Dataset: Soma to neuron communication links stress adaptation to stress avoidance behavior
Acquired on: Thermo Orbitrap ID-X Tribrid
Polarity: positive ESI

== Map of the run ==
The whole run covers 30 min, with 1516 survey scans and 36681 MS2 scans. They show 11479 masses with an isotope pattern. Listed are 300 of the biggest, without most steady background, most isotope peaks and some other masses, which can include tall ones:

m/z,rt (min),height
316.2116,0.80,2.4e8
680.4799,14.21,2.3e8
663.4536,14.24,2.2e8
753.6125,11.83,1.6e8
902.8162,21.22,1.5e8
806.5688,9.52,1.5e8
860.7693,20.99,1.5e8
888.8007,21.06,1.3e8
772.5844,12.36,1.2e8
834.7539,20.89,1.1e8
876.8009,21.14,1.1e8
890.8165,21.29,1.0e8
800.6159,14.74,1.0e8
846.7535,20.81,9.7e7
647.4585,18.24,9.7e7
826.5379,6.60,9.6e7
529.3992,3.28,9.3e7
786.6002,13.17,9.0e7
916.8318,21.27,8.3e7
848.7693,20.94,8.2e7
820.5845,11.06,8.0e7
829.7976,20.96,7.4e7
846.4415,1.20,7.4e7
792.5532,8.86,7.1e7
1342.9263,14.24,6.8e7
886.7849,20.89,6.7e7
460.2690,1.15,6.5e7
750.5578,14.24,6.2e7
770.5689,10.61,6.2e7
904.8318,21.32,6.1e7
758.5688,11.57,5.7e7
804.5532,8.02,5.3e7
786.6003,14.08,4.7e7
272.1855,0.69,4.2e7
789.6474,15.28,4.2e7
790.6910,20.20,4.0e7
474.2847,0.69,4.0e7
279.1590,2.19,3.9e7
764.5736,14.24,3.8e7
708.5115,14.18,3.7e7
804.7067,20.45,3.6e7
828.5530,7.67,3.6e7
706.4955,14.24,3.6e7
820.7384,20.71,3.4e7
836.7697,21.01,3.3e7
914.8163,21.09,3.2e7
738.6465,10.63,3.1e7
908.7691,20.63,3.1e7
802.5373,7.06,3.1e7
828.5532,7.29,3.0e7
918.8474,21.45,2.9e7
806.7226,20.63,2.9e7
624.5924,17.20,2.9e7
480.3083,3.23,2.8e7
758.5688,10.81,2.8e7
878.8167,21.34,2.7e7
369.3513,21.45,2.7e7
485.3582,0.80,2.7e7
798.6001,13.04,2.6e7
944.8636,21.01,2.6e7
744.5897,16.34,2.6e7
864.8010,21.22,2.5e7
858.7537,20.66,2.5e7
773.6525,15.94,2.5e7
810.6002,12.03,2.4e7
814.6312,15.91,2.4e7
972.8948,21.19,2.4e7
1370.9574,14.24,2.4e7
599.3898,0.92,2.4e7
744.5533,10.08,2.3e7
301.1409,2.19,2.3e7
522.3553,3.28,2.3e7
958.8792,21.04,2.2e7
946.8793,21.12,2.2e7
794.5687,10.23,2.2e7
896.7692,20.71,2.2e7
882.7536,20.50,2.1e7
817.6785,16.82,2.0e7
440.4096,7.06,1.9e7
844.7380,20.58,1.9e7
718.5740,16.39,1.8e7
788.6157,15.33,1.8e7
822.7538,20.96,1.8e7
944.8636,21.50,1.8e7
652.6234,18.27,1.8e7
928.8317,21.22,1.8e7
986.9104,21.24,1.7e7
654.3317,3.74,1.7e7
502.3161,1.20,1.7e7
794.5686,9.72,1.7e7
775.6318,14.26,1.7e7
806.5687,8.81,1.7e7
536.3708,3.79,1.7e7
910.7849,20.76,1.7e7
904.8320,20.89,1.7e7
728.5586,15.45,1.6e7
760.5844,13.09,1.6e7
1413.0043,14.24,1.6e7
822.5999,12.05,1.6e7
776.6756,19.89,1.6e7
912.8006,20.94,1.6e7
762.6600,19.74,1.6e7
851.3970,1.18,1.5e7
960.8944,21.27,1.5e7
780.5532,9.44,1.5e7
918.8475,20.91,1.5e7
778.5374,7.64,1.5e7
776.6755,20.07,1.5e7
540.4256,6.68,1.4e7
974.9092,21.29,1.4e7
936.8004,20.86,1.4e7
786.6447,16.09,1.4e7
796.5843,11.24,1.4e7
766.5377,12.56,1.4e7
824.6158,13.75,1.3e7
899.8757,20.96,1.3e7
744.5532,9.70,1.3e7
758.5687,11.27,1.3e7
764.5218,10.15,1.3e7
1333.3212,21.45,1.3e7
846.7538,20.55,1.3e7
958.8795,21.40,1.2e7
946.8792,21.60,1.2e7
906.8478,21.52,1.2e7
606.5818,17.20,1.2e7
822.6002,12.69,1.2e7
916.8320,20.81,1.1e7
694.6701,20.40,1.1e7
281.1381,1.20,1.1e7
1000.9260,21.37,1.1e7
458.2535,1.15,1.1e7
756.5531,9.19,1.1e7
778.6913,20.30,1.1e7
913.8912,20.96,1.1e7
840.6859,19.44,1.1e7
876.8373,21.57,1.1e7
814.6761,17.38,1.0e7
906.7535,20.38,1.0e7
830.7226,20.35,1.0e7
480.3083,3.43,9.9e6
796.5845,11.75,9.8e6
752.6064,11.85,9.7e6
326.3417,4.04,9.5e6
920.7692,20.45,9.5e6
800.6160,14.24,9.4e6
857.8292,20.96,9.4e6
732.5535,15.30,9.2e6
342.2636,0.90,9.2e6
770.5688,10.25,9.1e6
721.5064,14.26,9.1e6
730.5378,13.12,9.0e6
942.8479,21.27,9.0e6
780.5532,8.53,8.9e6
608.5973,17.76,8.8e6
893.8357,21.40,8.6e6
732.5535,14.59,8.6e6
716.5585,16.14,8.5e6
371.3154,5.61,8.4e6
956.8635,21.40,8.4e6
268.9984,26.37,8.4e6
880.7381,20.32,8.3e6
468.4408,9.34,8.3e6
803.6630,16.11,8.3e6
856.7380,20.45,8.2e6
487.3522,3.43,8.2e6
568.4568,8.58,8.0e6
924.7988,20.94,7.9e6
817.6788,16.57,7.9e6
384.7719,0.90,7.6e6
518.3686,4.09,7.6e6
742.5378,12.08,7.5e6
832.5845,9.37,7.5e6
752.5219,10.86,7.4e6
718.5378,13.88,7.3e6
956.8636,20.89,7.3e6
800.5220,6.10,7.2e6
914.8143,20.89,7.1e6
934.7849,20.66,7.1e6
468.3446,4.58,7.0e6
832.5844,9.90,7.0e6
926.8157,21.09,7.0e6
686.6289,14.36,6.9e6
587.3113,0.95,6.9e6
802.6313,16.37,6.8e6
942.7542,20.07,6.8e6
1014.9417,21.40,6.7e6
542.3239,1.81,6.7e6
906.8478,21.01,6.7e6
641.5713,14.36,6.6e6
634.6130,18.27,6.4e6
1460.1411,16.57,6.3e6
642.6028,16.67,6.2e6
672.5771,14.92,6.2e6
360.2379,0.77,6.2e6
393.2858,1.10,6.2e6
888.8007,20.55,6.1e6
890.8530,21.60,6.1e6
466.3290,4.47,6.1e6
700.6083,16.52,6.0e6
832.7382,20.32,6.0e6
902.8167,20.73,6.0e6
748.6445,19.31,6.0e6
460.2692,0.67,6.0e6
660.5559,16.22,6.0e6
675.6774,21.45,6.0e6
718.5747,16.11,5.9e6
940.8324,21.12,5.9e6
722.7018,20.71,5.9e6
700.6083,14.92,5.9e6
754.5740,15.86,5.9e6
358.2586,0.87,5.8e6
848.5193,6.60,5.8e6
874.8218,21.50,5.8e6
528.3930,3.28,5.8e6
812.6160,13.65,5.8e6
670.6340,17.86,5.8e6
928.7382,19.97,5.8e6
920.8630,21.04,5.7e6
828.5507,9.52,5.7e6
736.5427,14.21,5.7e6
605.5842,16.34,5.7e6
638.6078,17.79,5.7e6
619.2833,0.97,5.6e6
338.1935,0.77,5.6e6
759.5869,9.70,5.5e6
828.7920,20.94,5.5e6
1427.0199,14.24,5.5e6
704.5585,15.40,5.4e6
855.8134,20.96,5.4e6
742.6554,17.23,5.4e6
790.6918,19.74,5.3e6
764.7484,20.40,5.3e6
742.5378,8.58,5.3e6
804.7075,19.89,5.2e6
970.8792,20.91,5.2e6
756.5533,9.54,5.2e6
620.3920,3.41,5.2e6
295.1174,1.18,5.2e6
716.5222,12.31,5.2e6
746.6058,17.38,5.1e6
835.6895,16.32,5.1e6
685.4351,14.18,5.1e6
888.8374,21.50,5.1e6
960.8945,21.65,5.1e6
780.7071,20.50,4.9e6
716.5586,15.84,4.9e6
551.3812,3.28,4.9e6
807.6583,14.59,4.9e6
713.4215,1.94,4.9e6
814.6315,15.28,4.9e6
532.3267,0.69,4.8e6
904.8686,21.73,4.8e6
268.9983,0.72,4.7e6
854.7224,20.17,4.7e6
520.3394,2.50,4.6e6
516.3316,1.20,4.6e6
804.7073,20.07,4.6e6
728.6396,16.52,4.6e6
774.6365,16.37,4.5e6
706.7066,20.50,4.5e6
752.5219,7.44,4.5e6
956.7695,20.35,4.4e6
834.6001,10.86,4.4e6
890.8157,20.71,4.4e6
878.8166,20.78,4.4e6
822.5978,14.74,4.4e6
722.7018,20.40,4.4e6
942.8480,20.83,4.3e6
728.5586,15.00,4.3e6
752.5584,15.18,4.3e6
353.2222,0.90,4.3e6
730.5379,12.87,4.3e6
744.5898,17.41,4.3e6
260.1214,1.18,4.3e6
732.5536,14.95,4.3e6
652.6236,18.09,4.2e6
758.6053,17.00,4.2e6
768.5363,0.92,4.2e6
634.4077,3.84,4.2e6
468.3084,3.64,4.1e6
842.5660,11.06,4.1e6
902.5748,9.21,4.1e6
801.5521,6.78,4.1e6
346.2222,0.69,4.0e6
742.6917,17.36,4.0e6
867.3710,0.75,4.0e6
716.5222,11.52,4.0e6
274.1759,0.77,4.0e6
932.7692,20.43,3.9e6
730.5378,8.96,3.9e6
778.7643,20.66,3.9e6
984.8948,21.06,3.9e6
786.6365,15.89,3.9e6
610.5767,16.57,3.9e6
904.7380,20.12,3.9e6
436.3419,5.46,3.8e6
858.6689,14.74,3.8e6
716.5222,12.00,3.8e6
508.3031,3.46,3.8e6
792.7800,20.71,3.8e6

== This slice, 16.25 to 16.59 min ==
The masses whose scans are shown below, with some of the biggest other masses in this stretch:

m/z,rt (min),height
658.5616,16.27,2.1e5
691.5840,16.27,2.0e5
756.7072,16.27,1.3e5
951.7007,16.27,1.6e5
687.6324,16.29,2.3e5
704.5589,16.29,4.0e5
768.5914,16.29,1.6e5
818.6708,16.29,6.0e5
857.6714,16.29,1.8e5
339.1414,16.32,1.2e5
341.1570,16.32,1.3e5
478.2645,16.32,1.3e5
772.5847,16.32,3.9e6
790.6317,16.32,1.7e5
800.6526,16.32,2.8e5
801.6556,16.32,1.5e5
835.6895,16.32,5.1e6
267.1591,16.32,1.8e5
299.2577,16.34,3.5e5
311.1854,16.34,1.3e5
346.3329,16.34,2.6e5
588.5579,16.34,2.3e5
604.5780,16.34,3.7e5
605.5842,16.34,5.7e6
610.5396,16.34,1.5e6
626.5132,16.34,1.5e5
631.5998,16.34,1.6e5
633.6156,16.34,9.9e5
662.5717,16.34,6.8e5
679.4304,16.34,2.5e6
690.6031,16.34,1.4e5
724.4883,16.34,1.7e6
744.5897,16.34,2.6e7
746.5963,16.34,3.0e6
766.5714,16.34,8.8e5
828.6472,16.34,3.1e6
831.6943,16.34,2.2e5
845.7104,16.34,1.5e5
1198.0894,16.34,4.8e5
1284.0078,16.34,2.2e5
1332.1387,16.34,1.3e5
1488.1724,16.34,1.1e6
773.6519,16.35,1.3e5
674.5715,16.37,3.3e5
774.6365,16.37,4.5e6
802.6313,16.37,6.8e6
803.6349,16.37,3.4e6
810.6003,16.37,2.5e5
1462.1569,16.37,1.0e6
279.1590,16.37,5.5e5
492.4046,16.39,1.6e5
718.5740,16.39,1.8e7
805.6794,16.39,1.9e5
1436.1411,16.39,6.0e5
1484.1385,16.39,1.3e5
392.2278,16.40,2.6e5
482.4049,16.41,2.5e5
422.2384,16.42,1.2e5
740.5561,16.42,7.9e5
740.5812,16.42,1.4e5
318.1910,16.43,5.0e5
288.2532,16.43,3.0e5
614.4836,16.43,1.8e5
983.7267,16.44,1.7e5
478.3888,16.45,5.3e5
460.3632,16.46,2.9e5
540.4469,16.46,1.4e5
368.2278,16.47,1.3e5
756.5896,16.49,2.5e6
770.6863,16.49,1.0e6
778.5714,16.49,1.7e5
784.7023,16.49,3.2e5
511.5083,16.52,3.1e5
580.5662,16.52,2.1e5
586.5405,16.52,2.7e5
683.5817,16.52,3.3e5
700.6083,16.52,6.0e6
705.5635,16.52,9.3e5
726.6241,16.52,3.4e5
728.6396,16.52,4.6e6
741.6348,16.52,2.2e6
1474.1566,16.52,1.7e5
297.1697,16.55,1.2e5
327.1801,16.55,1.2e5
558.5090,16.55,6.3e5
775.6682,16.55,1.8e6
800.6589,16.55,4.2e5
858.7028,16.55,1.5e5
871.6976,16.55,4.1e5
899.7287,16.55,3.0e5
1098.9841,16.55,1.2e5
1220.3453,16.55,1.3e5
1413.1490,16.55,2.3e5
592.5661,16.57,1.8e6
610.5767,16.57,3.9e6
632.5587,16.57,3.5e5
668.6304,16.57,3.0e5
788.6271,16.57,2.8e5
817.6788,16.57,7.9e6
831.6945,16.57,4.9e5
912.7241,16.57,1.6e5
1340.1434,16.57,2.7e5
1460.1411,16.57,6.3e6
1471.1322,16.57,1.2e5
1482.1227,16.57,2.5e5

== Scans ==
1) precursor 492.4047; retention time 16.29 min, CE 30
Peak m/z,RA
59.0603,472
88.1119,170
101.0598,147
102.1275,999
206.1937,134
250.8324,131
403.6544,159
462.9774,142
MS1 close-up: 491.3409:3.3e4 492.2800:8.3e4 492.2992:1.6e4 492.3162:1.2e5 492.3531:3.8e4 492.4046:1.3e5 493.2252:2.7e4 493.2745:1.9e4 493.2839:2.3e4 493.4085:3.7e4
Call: Ion formula probably C30H54NO4+. Estimated probability 0.65. The spectrum may be mixed.
Peak assignments: 88.1119 C5H14N+ | 101.0598 C5H9O2+ | 102.1275 C6H16N+

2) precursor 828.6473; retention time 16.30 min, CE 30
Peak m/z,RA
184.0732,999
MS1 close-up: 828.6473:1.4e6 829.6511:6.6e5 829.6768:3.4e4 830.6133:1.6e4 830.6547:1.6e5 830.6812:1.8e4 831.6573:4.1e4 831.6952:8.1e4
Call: Ion C47H91NO8P+, likely [M+H]+ of C47H90NO8P; structure open. Estimated probability 0.77. Class: Glycerophospholipids.
Peak assignments: 184.0732 C5H15NO4P+

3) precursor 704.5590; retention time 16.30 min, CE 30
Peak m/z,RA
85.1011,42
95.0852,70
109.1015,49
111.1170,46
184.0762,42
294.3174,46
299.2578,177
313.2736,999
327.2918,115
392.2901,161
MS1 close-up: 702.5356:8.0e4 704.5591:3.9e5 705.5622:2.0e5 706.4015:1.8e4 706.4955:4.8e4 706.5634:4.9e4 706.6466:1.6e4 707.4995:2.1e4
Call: [M+H]+ of PE O-34:1, C39H78NO7P. Estimated probability 0.94.
Peak assignments: 85.1011 C6H13+ | 95.0852 C7H11+ | 109.1015 C8H13+ | 111.1170 C8H15+ | 184.0762 C12H10NO+ | 299.2578 C18H35O3+ | 313.2736 C19H37O3+ | 327.2918 C23H37N+•

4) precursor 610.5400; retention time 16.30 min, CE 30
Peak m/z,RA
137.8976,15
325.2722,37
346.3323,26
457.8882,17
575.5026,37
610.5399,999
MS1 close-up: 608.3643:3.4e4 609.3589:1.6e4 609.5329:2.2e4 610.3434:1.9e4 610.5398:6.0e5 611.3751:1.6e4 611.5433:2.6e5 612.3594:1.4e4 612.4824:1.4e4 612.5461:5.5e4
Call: [M+NH4]+ of DG 17:1_17:1, C37H68O5 (rule-based lipid annotation).
Peak assignments: 325.2722 C20H37O3+ | 575.5026 C37H67O4+ loss of H2O + NH3 | 610.5399 C37H72NO5+ precursor

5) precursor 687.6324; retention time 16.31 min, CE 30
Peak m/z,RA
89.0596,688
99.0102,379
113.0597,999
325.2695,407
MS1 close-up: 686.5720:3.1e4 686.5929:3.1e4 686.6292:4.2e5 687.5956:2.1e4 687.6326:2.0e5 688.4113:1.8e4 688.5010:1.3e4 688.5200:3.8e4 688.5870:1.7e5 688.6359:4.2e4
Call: Ion formula probably C41H84NO6+. What was isolated is the M+1 isotope of that ion. Estimated probability 0.72.

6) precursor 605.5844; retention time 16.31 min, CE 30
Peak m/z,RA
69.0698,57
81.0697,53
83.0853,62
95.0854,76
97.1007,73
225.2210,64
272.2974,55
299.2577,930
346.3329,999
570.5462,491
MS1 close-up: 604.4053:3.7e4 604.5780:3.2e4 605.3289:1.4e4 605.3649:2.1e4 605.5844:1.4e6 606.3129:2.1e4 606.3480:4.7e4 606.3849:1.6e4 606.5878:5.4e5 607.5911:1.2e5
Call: Losses from the precursor: H2O + NH3 to 570.5462. By mass alone: 97.1007 C7H13+, 95.0854 C7H11+, 83.0853 C6H11+, 81.0697 C6H9+, 69.0698 C5H9+.

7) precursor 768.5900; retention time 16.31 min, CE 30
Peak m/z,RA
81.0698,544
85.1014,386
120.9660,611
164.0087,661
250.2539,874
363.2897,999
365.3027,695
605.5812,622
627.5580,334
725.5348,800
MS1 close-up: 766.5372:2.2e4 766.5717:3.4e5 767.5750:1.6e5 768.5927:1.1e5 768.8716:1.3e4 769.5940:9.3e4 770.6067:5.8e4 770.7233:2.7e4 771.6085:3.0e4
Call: Ion formula probably C44H83NO7P+.

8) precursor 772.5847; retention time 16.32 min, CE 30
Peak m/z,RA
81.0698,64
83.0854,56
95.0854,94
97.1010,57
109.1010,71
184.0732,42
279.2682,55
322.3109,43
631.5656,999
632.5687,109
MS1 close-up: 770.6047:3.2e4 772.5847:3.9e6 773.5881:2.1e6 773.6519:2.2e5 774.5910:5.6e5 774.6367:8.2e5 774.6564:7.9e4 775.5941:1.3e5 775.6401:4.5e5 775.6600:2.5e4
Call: phosphatidylethanolamine; PE 38:2; C43H82NO8P; [M+H]+.
Peak assignments: 81.0698 C6H9+ | 83.0854 C6H11+ | 95.0854 C7H11+ | 97.1010 C7H13+ | 109.1010 C8H13+ | 279.2682 C19H35O+ | 631.5656 C41H75O4+

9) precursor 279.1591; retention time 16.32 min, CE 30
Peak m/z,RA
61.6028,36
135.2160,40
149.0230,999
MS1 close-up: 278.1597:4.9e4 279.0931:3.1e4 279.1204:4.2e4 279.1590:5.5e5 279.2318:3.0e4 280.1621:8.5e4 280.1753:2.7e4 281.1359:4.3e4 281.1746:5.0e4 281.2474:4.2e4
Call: Ion C16H23O4+, likely [M+H]+ of C16H22O4; structure open. Estimated probability 0.75. Class: Benzene and substituted derivatives. A better scan would help confirm this.
Peak assignments: 149.0230 C8H5O3+
Structure candidates for C16H22O4 [M+H]+, most likely first: Dibutyl phthalate, CCCCOC(=O)c1ccccc1C(=O)OCCCC, p=0.29 | Diisobutyl phthalate, CC(C)COC(=O)c1ccccc1C(=O)OCC(C)C, p=0.14 | Octyl hydrogen phthalate, CCCCCCCCOC(=O)c1ccccc1C(=O)O, p=0.03 | something else, p=0.54

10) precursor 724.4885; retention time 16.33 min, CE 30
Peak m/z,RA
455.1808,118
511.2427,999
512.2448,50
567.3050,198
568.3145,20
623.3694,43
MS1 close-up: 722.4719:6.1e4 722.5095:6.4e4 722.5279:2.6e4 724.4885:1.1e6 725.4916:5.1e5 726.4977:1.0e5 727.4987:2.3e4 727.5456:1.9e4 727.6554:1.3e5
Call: Candidate ion formulas, none certain: C42H66N3O7+ 0.12.

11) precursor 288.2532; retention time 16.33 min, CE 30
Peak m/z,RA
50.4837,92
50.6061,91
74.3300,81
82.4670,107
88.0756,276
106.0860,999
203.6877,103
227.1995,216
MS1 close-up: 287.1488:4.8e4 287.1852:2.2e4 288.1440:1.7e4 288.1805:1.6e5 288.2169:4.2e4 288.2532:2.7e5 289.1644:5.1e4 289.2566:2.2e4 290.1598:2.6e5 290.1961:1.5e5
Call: Lauryl diethanolamide, CCCCCCCCCCCC(=O)N(CCO)CCO or a close isomer (C16H33NO3, [M+H]+). Estimated probability 0.99. Class: Fatty Acyls.
Peak assignments: 88.0756 C4H10NO+ | 106.0860 C4H12NO2+ | 227.1995 C14H27O2+ loss of C2H7NO
Structure candidates for C16H33NO3 [M+H]+, most likely first: Lauryl diethanolamide, CCCCCCCCCCCC(=O)N(CCO)CCO, p=0.16 | something else, p=0.84

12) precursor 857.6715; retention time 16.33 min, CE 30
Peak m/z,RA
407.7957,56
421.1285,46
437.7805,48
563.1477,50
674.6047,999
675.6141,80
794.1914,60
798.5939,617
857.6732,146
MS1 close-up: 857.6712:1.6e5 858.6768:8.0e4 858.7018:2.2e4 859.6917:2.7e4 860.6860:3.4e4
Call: Ion C46H95N2NaO8P+, likely [M+Na]+ of C46H95N2O8P; structure open. Estimated probability 0.74.
Peak assignments: 674.6047 C41H81NNaO4+ | 857.6732 C46H95N2NaO8P+ precursor

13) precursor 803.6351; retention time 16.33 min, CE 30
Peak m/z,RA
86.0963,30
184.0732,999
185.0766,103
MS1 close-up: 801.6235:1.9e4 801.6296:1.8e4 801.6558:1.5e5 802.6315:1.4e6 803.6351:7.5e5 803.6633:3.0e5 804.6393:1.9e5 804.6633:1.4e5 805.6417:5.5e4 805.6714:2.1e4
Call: Likely the lipid PC 37:1 (C45H88NO8P, [M+H]+). What was isolated is the M+1 isotope of that ion. Estimated probability 0.78.

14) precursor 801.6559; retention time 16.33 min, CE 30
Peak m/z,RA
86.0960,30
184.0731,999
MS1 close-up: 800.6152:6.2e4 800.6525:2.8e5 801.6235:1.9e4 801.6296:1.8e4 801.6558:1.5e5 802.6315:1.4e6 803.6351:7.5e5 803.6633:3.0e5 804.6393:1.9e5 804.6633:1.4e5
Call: Likely the lipid PC O-38:2 (C46H90NO7P, [M+H]+). What was isolated is the M+1 isotope of that ion. Estimated probability 0.89.

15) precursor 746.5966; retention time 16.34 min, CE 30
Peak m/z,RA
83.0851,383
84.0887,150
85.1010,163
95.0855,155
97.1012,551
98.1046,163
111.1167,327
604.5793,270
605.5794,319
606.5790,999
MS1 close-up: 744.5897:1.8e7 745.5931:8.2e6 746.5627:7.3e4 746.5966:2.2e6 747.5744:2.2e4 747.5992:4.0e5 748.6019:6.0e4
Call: Ion formula probably C42H83NO7P+. What was isolated is the M+2 isotope of that ion. Estimated probability 0.62.

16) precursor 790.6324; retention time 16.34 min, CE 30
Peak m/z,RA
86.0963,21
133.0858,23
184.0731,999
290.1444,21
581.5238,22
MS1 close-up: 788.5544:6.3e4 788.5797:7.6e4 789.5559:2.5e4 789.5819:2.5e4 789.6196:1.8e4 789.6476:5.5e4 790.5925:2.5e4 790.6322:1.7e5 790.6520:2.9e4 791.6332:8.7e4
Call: Fragments are those of a phosphatidylcholine. Mass fits PC 36:0, C44H88NO8P, as [M+H]+. Only the total of carbons and double bonds is known.
Peak assignments: 184.0731 C5H15NO4P+

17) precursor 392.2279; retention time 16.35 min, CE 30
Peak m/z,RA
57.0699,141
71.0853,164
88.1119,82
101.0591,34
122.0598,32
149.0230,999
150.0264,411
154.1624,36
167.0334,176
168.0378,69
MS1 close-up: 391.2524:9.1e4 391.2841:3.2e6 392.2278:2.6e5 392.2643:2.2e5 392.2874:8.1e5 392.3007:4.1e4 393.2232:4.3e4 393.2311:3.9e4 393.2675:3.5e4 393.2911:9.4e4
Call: Ion formula probably C18H34NO8+. The call may need more than this one scan. Estimated probability 0.73. The spectrum may be mixed.
Peak assignments: 57.0699 C4H9+ | 71.0853 C5H11+ | 149.0230 C8H5O3+ | 167.0334 C8H7O4+

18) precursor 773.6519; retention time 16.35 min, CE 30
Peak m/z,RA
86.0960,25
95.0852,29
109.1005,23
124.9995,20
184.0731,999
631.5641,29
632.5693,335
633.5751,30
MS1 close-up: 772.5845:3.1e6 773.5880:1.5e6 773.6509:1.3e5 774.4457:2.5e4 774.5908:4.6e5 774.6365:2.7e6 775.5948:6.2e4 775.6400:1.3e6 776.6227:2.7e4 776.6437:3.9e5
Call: [M+H]+ of SM 39:1;O2, C44H89N2O6P. Estimated probability 0.94.
Peak assignments: 184.0731 C5H15NO4P+

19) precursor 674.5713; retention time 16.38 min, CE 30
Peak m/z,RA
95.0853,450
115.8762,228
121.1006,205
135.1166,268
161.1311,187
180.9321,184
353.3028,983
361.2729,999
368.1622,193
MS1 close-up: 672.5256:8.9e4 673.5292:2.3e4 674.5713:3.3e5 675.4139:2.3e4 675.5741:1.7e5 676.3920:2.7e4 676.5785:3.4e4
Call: Ion formula probably C42H76NO5+.
Peak assignments: 95.0853 C7H11+ | 121.1006 C9H13+ | 135.1166 C10H15+ | 361.2729 C23H37O3+

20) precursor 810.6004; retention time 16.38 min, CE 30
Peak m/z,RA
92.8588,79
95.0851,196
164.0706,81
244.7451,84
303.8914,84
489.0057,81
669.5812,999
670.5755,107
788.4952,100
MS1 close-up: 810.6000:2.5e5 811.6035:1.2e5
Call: [M+H]+ of PE 41:4, C46H84NO8P (rule-based lipid annotation).
Peak assignments: 95.0851 C7H11+ | 164.0706 C9H10NO2+ | 669.5812 C44H77O4+ | 670.5755 C43H76NO4+

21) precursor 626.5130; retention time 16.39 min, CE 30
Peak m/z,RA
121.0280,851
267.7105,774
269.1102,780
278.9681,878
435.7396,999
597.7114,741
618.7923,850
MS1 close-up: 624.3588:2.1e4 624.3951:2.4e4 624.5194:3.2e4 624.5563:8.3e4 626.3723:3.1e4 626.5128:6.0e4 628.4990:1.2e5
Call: Likely inorganic or metal-containing ion. Estimated probability 0.65.

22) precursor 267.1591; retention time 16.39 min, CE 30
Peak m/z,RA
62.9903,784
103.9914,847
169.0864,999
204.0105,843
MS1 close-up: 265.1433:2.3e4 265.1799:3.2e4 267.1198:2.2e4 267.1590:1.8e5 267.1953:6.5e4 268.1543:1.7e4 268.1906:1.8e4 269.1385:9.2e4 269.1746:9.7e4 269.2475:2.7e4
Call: The ion is C15H23O4+. A better scan would help confirm this. Much of the strong signal is not assigned to this ion.

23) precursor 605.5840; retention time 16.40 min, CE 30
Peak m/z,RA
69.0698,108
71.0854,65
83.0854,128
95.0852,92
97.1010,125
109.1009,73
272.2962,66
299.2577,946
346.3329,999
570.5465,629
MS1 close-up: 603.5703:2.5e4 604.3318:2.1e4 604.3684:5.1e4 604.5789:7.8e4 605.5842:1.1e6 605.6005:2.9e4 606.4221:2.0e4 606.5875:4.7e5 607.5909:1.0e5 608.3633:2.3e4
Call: Losses from the precursor: H2O + NH3 to 570.5465. By mass alone: 109.1009 C8H13+, 97.1010 C7H13+, 95.0852 C7H11+, 83.0854 C6H11+, 71.0854 C5H11+, 69.0698 C5H9+.

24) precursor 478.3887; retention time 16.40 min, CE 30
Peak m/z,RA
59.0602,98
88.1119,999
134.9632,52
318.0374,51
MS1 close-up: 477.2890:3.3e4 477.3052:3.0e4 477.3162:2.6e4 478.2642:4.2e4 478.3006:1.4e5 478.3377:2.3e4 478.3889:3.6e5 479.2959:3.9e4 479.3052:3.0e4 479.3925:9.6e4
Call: Ion formula probably C29H52NO4+. Estimated probability 0.73. Class: Steroids and steroid derivatives.
Peak assignments: 88.1119 C5H14N+

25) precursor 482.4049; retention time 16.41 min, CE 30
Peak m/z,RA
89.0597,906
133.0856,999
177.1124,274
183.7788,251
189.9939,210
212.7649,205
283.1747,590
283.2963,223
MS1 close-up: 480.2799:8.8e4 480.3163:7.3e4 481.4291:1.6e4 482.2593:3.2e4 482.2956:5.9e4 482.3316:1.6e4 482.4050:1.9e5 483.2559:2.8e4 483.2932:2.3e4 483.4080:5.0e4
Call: [M+NH4]+ of C25H52O7; a weak lead is CCCCCCCCCCCCCOCCOCCOCCOCCOCCOCCO or something close to it. Estimated probability 0.52. Class: Organooxygen compounds.
Peak assignments: 283.1747 C12H27O7+
Structure candidates for C25H52O7 [M+NH4]+, most likely first: CCCCCCCCCCCCCOCCOCCOCCOCCOCCOCCO, p=0.44 | something else, p=0.56

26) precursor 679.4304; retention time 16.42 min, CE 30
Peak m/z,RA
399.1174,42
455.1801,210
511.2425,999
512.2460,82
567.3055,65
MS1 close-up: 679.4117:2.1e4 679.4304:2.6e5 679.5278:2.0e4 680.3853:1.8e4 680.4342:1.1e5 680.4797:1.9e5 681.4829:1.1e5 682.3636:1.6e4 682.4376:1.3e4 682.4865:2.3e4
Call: Candidate ion formulas, none certain: C40H59N2O7+ 0.10.

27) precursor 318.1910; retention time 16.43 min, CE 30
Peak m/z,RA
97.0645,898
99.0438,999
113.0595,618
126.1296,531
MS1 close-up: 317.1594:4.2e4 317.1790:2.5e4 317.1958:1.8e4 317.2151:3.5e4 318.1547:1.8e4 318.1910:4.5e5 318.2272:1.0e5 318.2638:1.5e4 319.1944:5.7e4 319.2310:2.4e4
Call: Ion formula probably C15H28NO6+. Estimated probability 0.85.
Peak assignments: 97.0645 C6H9O+ | 99.0438 C5H7O2+ | 113.0595 C6H9O2+

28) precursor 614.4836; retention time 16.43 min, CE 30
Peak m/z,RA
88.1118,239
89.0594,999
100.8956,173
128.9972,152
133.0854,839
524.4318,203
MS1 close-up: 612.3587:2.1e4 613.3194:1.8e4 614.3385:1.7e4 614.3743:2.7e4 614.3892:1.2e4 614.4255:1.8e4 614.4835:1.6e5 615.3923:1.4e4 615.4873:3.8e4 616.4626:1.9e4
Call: Ion formula probably C31H68NO10+. Estimated probability 0.75.
Peak assignments: 89.0594 C4H9O2+ | 133.0854 C6H13O3+

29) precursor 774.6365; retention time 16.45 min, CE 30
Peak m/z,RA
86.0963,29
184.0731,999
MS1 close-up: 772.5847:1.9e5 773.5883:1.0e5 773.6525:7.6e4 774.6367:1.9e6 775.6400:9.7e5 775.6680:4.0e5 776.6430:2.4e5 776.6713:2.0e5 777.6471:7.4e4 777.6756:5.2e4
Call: ether phosphatidylcholine; PC O-36:1; C44H88NO7P; [M+H]+.
Peak assignments: 184.0731 C5H15NO4P+

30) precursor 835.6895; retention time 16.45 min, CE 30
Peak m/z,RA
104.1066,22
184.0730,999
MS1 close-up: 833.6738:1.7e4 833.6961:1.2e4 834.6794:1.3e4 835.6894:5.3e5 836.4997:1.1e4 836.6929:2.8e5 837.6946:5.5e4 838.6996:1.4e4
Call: Elutes with scan 12, and together they fit one molecule, C46H95N2O8P, as [M+Na]+ there and [M+H]+ here. The ion is then C46H96N2O8P+.
Peak assignments: 184.0730 C5H15NO4P+

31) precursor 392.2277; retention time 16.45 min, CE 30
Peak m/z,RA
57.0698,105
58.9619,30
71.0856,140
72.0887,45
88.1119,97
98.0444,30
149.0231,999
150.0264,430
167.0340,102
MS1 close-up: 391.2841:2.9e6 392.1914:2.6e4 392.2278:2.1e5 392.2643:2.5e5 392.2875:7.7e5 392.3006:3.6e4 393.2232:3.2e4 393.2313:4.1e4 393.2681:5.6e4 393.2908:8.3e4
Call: Ion formula probably C18H34NO8+. The call may need more than this one scan. Estimated probability 0.66. The spectrum may be mixed.
Peak assignments: 57.0698 C4H9+ | 71.0856 C5H11+ | 149.0231 C8H5O3+ | 167.0340 C8H7O4+

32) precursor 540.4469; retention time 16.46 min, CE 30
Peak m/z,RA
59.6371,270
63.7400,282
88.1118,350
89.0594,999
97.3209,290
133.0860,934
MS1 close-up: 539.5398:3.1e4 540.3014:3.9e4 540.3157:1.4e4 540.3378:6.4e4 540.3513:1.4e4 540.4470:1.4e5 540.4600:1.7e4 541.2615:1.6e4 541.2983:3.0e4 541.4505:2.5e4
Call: Ion formula probably C28H62NO8+. Estimated probability 0.72. The spectrum may be mixed.

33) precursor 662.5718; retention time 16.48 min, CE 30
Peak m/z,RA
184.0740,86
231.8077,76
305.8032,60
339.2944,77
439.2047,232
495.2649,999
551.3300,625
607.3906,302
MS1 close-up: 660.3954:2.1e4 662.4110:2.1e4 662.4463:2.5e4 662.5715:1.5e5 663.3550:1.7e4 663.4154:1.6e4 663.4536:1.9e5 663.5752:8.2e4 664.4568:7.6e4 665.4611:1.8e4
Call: The ion is C41H76NO5+. Much of the strong signal is not assigned to this ion.

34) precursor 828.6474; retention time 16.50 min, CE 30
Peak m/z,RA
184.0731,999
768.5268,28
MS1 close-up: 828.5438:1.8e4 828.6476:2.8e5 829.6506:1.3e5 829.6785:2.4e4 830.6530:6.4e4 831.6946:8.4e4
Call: The ion is C47H91NO8P+. Estimated probability 0.96. Class: Glycerophospholipids.
Peak assignments: 184.0731 C5H15NO4P+

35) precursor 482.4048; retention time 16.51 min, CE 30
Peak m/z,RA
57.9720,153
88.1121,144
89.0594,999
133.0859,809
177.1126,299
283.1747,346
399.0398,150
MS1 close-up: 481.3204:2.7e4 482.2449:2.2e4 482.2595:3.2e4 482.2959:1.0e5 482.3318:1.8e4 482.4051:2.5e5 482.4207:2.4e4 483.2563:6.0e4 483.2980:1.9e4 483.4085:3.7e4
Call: Ion C25H56NO7+, likely [M+NH4]+ of C25H52O7; structure open. Estimated probability 0.93. Class: Organooxygen compounds.
Peak assignments: 283.1747 C12H27O7+
Structure candidates for C25H52O7 [M+NH4]+, most likely first: CCCCCCCCCCCCCOCCOCCOCCOCCOCCOCCO, p=0.28 | CCCCCCCCCCCC(C)OCCOCCOCCOCCOCCOCCO (in silico), p=0.06 | something else, p=0.66

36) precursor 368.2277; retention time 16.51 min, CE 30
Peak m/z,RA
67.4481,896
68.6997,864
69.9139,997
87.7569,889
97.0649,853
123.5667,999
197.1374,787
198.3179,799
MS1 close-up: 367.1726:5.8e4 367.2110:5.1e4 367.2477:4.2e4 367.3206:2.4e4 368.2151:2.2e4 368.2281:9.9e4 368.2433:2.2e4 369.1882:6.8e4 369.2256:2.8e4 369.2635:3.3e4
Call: Ion formula probably C16H34NO8+. Another ion of the same compound would help confirm this. Much of the strong signal is not assigned to this ion.

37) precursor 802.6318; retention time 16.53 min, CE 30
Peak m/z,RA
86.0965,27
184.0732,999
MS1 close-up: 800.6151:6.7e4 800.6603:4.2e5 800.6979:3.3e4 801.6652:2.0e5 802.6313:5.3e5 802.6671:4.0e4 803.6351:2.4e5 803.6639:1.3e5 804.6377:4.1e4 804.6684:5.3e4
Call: Ion C45H89NO8P+, likely [M+H]+ of C45H88NO8P; structure open. Estimated probability 1.00. Class: Glycerophospholipids.
Peak assignments: 184.0732 C5H15NO4P+

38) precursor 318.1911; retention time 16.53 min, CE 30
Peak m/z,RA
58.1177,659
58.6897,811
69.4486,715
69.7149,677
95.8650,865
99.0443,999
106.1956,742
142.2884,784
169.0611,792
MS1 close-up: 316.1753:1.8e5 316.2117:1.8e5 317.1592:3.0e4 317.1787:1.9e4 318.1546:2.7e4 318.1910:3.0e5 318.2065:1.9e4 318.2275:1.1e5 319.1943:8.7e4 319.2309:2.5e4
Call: The ion is C15H28NO6+. A better scan would help confirm this. Much of the strong signal is not assigned to this ion.

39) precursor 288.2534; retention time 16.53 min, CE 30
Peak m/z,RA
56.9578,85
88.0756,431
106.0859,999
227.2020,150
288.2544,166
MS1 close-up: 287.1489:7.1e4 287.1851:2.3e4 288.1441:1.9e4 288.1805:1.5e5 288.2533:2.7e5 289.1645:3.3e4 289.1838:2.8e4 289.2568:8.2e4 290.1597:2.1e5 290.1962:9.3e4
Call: Lauryl diethanolamide, CCCCCCCCCCCC(=O)N(CCO)CCO or a close isomer (C16H33NO3, [M+H]+). Estimated probability 0.99. Class: Fatty Acyls.
Peak assignments: 88.0756 C4H10NO+ | 106.0859 C4H12NO2+ | 288.2544 C16H34NO3+ precursor
Structure candidates for C16H33NO3 [M+H]+, most likely first: Lauryl diethanolamide, CCCCCCCCCCCC(=O)N(CCO)CCO, p=0.16 | something else, p=0.84

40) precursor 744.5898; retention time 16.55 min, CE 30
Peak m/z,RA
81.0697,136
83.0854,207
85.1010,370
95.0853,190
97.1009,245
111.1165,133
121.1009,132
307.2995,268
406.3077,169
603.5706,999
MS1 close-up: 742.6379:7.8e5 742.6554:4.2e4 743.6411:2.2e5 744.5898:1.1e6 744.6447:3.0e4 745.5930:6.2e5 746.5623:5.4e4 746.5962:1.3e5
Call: Ion formula probably C42H83NO7P+.
Peak assignments: 81.0697 C6H9+ | 83.0854 C6H11+ | 85.1010 C6H13+ | 95.0853 C7H11+ | 97.1009 C7H13+ | 111.1165 C8H15+ | 121.1009 C9H13+ | 307.2995 C21H39O+ | 406.3077 C21H45NO4P+ | 603.5706 C40H75O3+

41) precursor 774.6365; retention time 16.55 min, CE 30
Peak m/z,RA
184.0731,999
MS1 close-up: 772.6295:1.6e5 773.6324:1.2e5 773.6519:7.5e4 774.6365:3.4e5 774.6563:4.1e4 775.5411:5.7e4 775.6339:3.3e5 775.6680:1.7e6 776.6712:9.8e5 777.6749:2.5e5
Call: [M+H]+ of PC O-36:1, C44H88NO7P (rule-based lipid annotation). Sum composition; the individual chains are not resolved.
Peak assignments: 184.0731 C5H15NO4P+

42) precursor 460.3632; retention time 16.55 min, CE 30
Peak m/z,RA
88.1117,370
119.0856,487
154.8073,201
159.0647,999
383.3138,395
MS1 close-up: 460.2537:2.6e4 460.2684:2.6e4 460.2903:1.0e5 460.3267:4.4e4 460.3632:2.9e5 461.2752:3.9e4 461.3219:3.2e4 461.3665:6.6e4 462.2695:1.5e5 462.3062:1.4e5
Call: The ion is C25H50NO6+. Estimated probability 0.98. Class: Glycerolipids.
Peak assignments: 119.0856 C9H11+ | 159.0647 C7H11O4+

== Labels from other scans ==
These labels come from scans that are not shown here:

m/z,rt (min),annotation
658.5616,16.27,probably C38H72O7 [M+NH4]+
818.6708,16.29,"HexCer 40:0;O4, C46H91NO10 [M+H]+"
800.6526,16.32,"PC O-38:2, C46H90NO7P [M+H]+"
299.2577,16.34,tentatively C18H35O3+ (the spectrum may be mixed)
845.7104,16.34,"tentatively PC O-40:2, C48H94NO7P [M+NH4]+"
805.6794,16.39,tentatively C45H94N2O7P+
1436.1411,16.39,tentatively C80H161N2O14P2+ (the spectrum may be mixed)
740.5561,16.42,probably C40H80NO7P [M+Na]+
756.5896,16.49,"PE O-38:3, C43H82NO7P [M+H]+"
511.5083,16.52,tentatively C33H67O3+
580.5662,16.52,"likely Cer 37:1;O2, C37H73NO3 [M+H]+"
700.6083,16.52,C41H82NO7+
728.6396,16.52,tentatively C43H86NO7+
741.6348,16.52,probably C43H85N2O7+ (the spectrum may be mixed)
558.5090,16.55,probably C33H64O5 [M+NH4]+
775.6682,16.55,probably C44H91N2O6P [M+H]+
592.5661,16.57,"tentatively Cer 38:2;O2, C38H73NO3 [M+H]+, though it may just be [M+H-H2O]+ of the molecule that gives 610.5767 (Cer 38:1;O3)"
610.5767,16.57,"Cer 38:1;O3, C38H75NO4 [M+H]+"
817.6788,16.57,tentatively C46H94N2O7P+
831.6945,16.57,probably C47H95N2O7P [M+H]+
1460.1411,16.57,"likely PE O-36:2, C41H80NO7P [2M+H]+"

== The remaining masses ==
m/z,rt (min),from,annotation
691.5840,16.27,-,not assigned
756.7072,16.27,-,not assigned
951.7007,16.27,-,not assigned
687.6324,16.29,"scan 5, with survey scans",probably an isotope peak of 686.6292
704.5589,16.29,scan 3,"PE O-34:1, C39H78NO7P [M+H]+"
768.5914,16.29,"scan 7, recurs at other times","tentatively C44H83NO7P+ (perhaps background, or a peak's tail)"
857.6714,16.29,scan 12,probably C46H95N2O8P [M+Na]+
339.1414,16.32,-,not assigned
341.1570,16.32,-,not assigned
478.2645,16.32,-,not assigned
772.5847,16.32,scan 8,"PE 38:2, C43H82NO8P [M+H]+"
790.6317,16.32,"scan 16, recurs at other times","PC 36:0, C44H88NO8P [M+H]+ (perhaps background, or a peak's tail)"
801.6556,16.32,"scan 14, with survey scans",probably an isotope peak of 800.6526
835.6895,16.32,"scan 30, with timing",probably [M+H]+ of the molecule that gives 857.6714 (C46H95N2O8P)
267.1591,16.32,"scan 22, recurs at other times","probably C15H23O4+ (the spectrum may be mixed) (perhaps background, or a peak's tail)"
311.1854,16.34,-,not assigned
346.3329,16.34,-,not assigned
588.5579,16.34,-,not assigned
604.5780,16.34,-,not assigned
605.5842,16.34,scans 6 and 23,not assigned
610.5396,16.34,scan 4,"DG 17:1_17:1, C37H68O5 [M+NH4]+"
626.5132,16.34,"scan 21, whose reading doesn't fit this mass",not assigned
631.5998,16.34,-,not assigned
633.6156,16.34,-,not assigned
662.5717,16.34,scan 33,probably C41H76NO5+ (the spectrum may be mixed)
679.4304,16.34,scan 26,not assigned
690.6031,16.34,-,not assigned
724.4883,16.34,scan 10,not assigned
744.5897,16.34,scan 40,"tentatively C42H83NO7P+, which with 766.5714 and 1488.1724 fits [M+H]+ of C42H82NO7P"
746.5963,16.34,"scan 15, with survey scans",probably an isotope peak of 744.5897
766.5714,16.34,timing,probably [M+Na]+ of the molecule that gives 744.5897 (tentatively C42H82NO7P)
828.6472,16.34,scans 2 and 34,probably C47H90NO8P [M+H]+
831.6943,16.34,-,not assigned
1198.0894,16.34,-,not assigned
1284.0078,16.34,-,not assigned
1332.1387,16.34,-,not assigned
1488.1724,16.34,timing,probably [2M+H]+ of the molecule that gives 744.5897 (tentatively C42H82NO7P)
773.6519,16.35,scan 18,"SM 39:1;O2, C44H89N2O6P [M+H]+"
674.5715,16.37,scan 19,tentatively C42H76NO5+
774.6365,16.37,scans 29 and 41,"PC O-36:1, C44H88NO7P [M+H]+"
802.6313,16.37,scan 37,probably C45H88NO8P [M+H]+
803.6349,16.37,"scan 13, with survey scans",probably an isotope peak of 802.6313
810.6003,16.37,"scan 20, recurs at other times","PE 41:4, C46H84NO8P [M+H]+ (perhaps background, or a peak's tail)"
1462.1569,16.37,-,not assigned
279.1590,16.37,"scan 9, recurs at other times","probably C16H22O4 [M+H]+ (perhaps background, or a peak's tail)"
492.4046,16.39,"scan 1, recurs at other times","tentatively C30H54NO4+ (the spectrum may be mixed) (perhaps background, or a peak's tail)"
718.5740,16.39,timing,probably [M+H]+ of the molecule that gives 740.5561 (C40H80NO7P)
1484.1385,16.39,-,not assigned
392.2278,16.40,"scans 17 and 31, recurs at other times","tentatively C18H34NO8+ (the spectrum may be mixed) (perhaps background, or a peak's tail)"
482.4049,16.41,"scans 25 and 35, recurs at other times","tentatively CCCCCCCCCCCCCOCCOCCOCCOCCOCCOCCO or an isomer, C25H52O7 [M+NH4]+, usually a lab contaminant (perhaps background, or a peak's tail)"
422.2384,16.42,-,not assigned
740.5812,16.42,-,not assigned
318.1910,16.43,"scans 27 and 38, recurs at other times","tentatively C15H28NO6+ (perhaps background, or a peak's tail)"
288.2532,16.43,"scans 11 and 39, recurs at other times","Lauryl diethanolamide or an isomer, C16H33NO3 [M+H]+, usually a lab contaminant (perhaps background, or a peak's tail)"
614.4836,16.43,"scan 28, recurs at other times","tentatively C31H68NO10+ (perhaps background, or a peak's tail)"
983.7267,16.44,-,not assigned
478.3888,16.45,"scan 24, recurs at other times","tentatively C29H52NO4+ (perhaps background, or a peak's tail)"
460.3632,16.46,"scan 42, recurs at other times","C25H50NO6+ (perhaps background, or a peak's tail)"
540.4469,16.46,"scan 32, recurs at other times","tentatively C28H62NO8+ (the spectrum may be mixed) (perhaps background, or a peak's tail)"
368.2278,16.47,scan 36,tentatively C16H34NO8+ (the spectrum may be mixed)
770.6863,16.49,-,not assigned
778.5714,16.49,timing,probably [M+Na]+ of the molecule that gives 756.5896 (PE O-38:3)
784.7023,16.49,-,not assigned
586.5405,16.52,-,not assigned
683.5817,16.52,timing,probably [M+H]+ of the molecule that gives 700.6083 (C41H78O7)
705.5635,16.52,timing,probably [M+Na]+ of the molecule that gives 700.6083 (C41H78O7)
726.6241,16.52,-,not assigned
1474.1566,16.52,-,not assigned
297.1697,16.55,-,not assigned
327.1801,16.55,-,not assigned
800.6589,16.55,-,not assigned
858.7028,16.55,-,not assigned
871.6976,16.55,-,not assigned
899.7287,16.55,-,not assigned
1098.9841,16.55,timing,probably [2M+NH4]+ of the molecule that gives 558.5090 (C33H64O5)
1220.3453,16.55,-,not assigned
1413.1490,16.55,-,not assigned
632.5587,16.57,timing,probably [M+Na]+ of the molecule that gives 610.5767 (Cer 38:1;O3)
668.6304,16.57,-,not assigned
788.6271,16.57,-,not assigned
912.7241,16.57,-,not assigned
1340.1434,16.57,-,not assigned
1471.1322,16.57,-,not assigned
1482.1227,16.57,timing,probably [2M+Na]+ of the molecule that gives 1460.1411 (likely PE O-36:2)

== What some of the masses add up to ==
- At 16.29 min, 2 masses probably come from one molecule, C46H95N2O8P: 857.6714 [M+Na]+ and 835.6895 [M+H]+.
- At 16.34 min, 3 masses probably come from one molecule, C42H82NO7P: 744.5897 [M+H]+, 766.5714 [M+Na]+ and 1488.1724 [2M+H]+.
- At 16.42 min, 2 masses probably come from one molecule, C40H80NO7P: 740.5561 [M+Na]+ and 718.5740 [M+H]+.
- At 16.49 min, 2 masses probably come from one molecule, PE O-38:3 (C43H82NO7P): 756.5896 [M+H]+ and 778.5714 [M+Na]+.
- At 16.52 min, 3 masses probably come from one molecule, C41H78O7: 700.6083 [M+NH4]+, 683.5817 [M+H]+ and 705.5635 [M+Na]+.
- At 16.55 min, 2 masses probably come from one molecule, C33H64O5: 558.5090 [M+NH4]+ and 1098.9841 [2M+NH4]+.
- At 16.57 min, 2 masses probably come from one molecule, Cer 38:1;O3 (C38H75NO4): 610.5767 [M+H]+ and 632.5587 [M+Na]+.
- At 16.57 min, 2 masses probably come from one molecule, likely PE O-36:2 (C41H80NO7P): 1460.1411 [2M+H]+ and 1482.1227 [2M+Na]+.